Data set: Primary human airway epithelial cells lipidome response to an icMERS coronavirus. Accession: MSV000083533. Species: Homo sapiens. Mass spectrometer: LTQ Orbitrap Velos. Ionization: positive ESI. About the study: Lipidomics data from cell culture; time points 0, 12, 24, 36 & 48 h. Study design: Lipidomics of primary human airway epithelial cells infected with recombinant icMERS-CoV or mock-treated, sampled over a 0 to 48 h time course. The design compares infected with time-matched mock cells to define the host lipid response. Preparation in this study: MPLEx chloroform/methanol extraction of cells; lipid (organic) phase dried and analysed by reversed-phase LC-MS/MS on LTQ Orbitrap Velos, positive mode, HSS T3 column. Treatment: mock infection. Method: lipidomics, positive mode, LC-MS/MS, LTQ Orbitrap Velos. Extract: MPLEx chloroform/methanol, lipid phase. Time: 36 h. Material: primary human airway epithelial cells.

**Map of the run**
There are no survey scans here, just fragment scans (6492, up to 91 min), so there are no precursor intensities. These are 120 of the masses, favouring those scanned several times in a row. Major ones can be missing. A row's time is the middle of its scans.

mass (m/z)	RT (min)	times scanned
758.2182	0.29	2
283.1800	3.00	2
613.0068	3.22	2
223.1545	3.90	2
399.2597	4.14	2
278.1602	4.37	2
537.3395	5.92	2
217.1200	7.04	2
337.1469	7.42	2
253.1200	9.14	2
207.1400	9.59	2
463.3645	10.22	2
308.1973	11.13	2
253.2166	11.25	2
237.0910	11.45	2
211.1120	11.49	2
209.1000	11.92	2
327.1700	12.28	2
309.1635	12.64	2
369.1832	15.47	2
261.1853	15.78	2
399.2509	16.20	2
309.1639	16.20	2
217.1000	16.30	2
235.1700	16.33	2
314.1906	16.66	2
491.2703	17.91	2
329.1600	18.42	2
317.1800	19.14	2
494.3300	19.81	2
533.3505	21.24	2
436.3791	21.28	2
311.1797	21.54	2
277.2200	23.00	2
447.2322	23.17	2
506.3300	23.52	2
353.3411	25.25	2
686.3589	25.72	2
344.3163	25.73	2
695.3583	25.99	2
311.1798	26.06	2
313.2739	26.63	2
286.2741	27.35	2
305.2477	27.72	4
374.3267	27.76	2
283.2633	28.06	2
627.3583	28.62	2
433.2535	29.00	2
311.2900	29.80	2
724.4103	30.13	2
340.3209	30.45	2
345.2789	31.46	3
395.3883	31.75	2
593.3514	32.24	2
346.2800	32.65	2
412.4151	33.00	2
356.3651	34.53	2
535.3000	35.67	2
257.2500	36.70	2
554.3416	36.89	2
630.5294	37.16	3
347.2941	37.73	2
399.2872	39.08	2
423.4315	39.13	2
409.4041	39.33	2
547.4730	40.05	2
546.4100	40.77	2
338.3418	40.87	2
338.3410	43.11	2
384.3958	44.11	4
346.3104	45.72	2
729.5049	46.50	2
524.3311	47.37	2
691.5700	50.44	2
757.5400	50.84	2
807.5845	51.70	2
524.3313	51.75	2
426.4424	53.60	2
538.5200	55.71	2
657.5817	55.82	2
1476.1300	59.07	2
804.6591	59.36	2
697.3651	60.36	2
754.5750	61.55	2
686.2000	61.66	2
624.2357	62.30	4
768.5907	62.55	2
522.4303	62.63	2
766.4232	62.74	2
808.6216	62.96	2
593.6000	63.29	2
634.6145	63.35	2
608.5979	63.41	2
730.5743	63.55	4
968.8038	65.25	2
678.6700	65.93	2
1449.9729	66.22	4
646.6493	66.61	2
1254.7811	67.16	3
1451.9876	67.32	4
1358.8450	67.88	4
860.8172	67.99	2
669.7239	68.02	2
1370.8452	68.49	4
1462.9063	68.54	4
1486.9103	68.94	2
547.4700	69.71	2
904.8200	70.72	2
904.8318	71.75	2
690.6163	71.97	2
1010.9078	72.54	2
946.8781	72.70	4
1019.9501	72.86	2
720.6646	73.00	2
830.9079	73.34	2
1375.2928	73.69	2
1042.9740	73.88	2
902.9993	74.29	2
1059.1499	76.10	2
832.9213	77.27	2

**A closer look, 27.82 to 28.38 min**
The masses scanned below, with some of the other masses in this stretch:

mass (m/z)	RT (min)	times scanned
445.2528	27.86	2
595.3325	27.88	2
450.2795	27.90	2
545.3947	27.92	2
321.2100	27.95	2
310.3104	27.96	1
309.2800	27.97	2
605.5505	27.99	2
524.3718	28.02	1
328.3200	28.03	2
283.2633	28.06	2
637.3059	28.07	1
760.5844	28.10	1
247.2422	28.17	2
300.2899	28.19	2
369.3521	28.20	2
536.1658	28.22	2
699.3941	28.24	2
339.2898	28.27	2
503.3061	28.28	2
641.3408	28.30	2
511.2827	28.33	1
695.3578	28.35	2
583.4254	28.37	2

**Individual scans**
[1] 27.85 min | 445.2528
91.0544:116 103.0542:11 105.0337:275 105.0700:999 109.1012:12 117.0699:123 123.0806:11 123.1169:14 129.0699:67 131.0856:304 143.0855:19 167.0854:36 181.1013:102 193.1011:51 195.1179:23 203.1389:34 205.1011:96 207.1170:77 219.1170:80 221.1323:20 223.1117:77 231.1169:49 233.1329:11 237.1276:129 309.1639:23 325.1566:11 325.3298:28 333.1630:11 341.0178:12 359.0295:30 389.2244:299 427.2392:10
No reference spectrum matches. Tentative formulas, best first: C25H37N2O3S+ 0.33; C21H37N2O8+ 0.12. Fragments with one fitting formula: 131.0856 C10H11+, 129.0699 C10H9+, 117.0699 C9H9+, 105.0700 C8H9+, 91.0544 C7H7+.

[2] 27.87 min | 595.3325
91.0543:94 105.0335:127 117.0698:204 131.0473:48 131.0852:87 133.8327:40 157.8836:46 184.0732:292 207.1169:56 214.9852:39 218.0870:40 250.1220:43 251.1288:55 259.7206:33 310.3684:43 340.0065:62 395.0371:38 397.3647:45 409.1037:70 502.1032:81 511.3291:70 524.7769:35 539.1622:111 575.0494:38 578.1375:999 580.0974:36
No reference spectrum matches. Formula: undetermined. Fragments with one fitting formula: 131.0852 C10H11+, 117.0698 C9H9+, 91.0543 C7H7+.

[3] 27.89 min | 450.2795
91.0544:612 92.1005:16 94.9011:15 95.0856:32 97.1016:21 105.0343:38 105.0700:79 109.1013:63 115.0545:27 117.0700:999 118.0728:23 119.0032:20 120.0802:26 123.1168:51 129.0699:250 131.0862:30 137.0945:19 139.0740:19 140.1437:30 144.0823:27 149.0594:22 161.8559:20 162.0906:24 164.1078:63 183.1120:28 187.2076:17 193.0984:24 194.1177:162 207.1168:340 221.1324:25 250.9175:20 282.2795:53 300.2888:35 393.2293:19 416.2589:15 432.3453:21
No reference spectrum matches. Formula: undetermined. Fragments with one fitting formula: 164.1078 C10H14NO+, 129.0699 C10H9+, 123.1168 C9H15+, 117.0700 C9H9+, 109.1013 C8H13+, 105.0700 C8H9+, 91.0544 C7H7+.

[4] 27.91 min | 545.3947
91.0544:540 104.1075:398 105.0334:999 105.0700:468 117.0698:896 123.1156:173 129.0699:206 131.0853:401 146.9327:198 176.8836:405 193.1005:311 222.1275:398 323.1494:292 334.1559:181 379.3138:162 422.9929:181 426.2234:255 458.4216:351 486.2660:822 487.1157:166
Tentative composition C32H53N2O5+. (p = 0.70).
Peak assignments: 222.1275 C16H16N+; 193.1005 C15H13+; 131.0853 C10H11+; 129.0699 C10H9+; 117.0698 C9H9+; 105.0700 C8H9+; 105.0334 C7H5O+; 104.1075 C5H14NO+; 91.0544 C7H7+

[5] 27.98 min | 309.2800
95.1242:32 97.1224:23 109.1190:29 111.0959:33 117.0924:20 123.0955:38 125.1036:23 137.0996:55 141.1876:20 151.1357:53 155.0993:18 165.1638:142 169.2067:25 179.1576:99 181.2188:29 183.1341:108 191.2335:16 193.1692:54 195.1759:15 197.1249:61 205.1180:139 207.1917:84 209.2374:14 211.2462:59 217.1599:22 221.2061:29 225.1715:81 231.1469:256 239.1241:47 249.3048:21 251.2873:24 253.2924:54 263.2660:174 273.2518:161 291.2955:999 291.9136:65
Tentative composition C20H37O2+. A better scan would help confirm this. Some main peaks are unassigned, so the spectrum may be mixed.

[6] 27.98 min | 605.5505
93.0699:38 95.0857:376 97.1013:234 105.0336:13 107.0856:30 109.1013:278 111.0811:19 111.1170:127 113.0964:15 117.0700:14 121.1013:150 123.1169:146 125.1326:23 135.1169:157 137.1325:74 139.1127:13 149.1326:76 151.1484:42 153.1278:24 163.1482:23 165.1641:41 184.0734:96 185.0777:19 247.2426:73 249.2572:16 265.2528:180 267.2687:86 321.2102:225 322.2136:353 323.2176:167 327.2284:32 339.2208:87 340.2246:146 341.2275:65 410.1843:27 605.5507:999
Tentative composition C39H73O4+. (p = 0.85).
Peak assignments: 605.5507 C39H73O4+ precursor; 267.2687 C18H35O+; 265.2528 C18H33O+; 249.2572 C18H33+; 247.2426 C18H31+; 165.1641 C12H21+; 163.1482 C12H19+; 153.1278 C10H17O+; 151.1484 C11H19+; 149.1326 C11H17+; 137.1325 C10H17+; 135.1169 C10H15+; 125.1326 C9H17+; 123.1169 C9H15+; 121.1013 C9H13+; 113.0964 C7H13O+; 111.1170 C8H15+; 111.0811 C7H11O+; 109.1013 C8H13+; 107.0856 C8H11+; 97.1013 C7H13+; 95.0857 C7H11+; 93.0699 C7H9+

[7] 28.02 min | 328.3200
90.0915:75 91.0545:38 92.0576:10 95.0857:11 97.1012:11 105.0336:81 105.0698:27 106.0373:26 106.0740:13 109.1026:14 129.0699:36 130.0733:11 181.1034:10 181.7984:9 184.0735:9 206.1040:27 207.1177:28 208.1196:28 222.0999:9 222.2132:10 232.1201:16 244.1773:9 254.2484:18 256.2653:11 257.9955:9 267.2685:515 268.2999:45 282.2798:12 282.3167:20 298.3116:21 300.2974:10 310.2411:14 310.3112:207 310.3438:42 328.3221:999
C20H42NO2+; most likely C20H41NO2 as [M+H]+. No structure assigned. (p = 0.94).
Peak assignments: 328.3221 C20H42NO2+ precursor; 310.3112 C20H40NO+ (H2O lost); 298.3116 C19H40NO+ (CH2O lost); 268.2999 C18H38N+ (C2H4O2 lost); 267.2685 C18H35O+ (C2H7NO lost); 105.0698 C8H9+; 91.0545 C7H7+; 90.0915 C4H12NO+

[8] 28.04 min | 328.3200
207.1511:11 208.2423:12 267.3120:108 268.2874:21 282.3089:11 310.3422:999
Tentative composition C20H42NO2+. Some main peaks are unassigned, so the spectrum may be mixed.

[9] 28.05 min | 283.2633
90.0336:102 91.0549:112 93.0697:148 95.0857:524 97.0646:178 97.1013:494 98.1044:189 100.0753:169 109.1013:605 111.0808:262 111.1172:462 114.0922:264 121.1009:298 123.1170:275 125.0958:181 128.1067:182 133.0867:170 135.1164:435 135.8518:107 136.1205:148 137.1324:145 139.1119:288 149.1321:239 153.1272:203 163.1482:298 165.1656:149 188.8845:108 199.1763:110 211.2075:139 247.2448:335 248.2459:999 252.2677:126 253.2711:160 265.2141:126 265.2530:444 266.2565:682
C18H35O2+; most likely C18H34O2 as [M+H]+. No structure assigned. (p = 0.74).
Peak assignments: 265.2530 C18H33O+ (H2O lost); 153.1272 C10H17O+; 149.1321 C11H17+; 139.1119 C9H15O+; 137.1324 C10H17+; 135.1164 C10H15+; 125.0958 C8H13O+; 123.1170 C9H15+; 121.1009 C9H13+; 111.1172 C8H15+; 111.0808 C7H11O+; 109.1013 C8H13+; 97.1013 C7H13+; 97.0646 C6H9O+; 95.0857 C7H11+; 93.0697 C7H9+; 91.0549 C7H7+

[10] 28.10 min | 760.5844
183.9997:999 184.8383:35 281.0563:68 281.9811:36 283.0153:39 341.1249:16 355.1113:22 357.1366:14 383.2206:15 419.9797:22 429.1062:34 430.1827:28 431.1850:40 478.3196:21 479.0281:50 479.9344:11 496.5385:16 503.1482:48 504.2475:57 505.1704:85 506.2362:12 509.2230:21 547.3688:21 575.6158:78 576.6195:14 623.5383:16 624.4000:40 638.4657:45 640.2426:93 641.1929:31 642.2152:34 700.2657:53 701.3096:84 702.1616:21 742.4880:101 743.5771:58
The ion is C42H83NO8P+.

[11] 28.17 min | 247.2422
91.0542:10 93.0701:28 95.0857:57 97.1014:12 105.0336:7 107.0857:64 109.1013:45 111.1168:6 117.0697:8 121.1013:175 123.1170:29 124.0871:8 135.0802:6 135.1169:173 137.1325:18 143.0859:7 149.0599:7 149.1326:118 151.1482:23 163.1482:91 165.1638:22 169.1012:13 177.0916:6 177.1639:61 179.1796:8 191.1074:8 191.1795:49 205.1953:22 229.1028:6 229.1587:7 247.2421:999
The ion is C18H31+. (p = 1.00).
Peak assignments: 247.2421 C18H31+ precursor; 205.1953 C15H25+ (C3H6 lost); 191.1795 C14H23+ (C4H8 lost); 179.1796 C13H23+ (C5H8 lost); 177.1639 C13H21+ (C5H10 lost); 165.1638 C12H21+ (C6H10 lost); 163.1482 C12H19+ (C6H12 lost); 151.1482 C11H19+ (C7H12 lost); 149.1326 C11H17+ (C7H14 lost); 137.1325 C10H17+; 135.1169 C10H15+; 123.1170 C9H15+; 121.1013 C9H13+; 109.1013 C8H13+; 107.0857 C8H11+; 97.1014 C7H13+; 95.0857 C7H11+; 93.0701 C7H9+; 91.0542 C7H7+

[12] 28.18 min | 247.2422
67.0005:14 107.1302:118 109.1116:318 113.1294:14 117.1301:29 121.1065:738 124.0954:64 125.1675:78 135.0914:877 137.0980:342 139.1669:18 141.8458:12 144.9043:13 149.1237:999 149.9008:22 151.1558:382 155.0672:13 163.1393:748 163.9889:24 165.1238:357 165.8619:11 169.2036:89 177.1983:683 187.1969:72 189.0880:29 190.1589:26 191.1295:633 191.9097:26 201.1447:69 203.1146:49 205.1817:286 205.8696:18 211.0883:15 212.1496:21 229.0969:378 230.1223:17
The ion is C18H31+. A better scan would help confirm this. Some main peaks are unassigned, so the spectrum may be mixed.

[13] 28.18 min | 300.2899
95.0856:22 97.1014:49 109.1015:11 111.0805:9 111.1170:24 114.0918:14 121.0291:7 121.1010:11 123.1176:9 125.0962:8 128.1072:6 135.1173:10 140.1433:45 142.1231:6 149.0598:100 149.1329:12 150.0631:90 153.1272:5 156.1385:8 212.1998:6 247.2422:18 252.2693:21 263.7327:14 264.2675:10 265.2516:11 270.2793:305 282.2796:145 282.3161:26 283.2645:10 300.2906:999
C18H38NO2+; most likely C18H37NO2 as [M+H]+. No structure assigned. (p = 0.84).
Peak assignments: 300.2906 C18H38NO2+ precursor; 282.2796 C18H36NO+ (H2O lost); 270.2793 C17H36NO+ (CH2O lost); 252.2693 C17H34N+ (CH4O2 lost); 247.2422 C18H31+ (2 H2O + NH3 lost); 140.1433 C9H18N+; 114.0918 C6H12NO+; 111.1170 C8H15+; 97.1014 C7H13+; 95.0856 C7H11+

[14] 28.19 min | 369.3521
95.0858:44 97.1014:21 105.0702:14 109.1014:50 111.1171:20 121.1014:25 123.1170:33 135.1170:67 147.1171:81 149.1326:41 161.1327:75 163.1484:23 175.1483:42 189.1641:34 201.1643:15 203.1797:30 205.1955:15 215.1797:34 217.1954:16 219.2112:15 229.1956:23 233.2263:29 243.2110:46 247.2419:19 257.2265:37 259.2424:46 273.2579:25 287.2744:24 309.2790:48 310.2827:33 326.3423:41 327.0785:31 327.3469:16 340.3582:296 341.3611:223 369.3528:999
Tentative composition C27H45+.

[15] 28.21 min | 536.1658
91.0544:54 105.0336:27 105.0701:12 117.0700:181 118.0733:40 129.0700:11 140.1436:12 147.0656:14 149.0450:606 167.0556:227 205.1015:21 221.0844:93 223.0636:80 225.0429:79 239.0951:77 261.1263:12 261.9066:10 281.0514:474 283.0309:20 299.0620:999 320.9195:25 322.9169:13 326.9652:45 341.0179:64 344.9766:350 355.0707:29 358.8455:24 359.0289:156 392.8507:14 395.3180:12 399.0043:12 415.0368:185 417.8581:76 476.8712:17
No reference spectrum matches. Formula: undetermined. Fragments with one fitting formula: 117.0700 C9H9+, 91.0544 C7H7+.

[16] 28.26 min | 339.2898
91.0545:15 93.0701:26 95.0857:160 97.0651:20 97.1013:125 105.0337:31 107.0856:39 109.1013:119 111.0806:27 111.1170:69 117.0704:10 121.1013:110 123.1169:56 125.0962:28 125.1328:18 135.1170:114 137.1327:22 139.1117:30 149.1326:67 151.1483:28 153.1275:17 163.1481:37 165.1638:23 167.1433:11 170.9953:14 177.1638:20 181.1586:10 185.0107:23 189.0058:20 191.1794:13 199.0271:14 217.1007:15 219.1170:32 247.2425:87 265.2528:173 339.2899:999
The ion is C21H39O3+. (p = 1.00).
Peak assignments: 339.2899 C21H39O3+ precursor; 265.2528 C18H33O+ (C3H6O2 lost); 247.2425 C18H31+ (C3H8O3 lost); 191.1794 C14H23+; 181.1586 C12H21O+; 177.1638 C13H21+; 167.1433 C11H19O+; 165.1638 C12H21+; 163.1481 C12H19+; 153.1275 C10H17O+; 151.1483 C11H19+; 149.1326 C11H17+; 139.1117 C9H15O+; 137.1327 C10H17+; 135.1170 C10H15+; 125.1328 C9H17+; 125.0962 C8H13O+; 123.1169 C9H15+; 121.1013 C9H13+; 117.0704 C9H9+; 111.1170 C8H15+; 111.0806 C7H11O+; 109.1013 C8H13+; 107.0856 C8H11+; 105.0337 C7H5O+; 97.1013 C7H13+; 97.0651 C6H9O+; 95.0857 C7H11+; 93.0701 C7H9+; 91.0545 C7H7+

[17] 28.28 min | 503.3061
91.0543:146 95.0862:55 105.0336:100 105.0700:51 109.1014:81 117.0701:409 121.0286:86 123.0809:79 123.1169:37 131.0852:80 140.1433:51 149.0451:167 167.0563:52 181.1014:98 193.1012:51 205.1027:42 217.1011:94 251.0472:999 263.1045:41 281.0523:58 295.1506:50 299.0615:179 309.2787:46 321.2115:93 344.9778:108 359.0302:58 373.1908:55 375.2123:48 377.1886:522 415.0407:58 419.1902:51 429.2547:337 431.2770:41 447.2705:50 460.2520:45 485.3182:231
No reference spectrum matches. Formula: undetermined. Fragments with one fitting formula: 140.1433 C9H18N+, 131.0852 C10H11+, 123.0809 C8H11O+, 117.0701 C9H9+, 109.1014 C8H13+, 105.0700 C8H9+, 95.0862 C7H11+, 91.0543 C7H7+.

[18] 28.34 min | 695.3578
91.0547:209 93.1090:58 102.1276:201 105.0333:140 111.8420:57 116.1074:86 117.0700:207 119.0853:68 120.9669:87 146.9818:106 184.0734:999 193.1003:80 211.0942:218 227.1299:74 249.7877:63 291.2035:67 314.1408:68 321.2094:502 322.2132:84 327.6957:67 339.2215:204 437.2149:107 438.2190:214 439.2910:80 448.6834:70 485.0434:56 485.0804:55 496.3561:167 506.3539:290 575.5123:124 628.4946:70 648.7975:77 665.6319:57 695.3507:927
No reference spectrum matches. Formula: undetermined. Fragments with one fitting formula: 119.0853 C9H11+, 117.0700 C9H9+, 116.1074 C6H14NO+, 102.1276 C6H16N+, 91.0547 C7H7+.

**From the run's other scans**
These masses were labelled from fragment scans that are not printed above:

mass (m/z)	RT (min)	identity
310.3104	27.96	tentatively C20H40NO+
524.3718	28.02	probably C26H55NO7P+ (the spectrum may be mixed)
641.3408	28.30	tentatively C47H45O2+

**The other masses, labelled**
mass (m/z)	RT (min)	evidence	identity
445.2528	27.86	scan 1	unknown
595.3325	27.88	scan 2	unknown
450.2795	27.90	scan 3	unknown
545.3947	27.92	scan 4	tentatively C32H53N2O5+
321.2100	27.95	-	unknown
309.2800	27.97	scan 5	tentatively C20H37O2+ (the spectrum may be mixed)
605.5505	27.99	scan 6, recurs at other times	tentatively C39H73O4+ (perhaps background, or a peak's tail)
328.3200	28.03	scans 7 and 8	probably C20H41NO2 [M+H]+
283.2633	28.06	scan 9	probably C18H34O2 [M+H]+
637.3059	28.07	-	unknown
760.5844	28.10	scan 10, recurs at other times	probably C42H83NO8P+ (perhaps background, or a peak's tail)
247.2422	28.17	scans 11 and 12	C18H31+
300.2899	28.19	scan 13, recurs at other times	probably C18H37NO2 [M+H]+ (perhaps background, or a peak's tail)
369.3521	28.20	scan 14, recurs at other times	tentatively C27H45+ (perhaps background, or a peak's tail)
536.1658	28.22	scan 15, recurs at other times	unknown (perhaps background, or a peak's tail)
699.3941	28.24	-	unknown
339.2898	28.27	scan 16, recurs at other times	C21H39O3+ (perhaps background, or a peak's tail)
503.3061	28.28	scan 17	unknown
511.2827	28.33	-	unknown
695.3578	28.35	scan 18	unknown
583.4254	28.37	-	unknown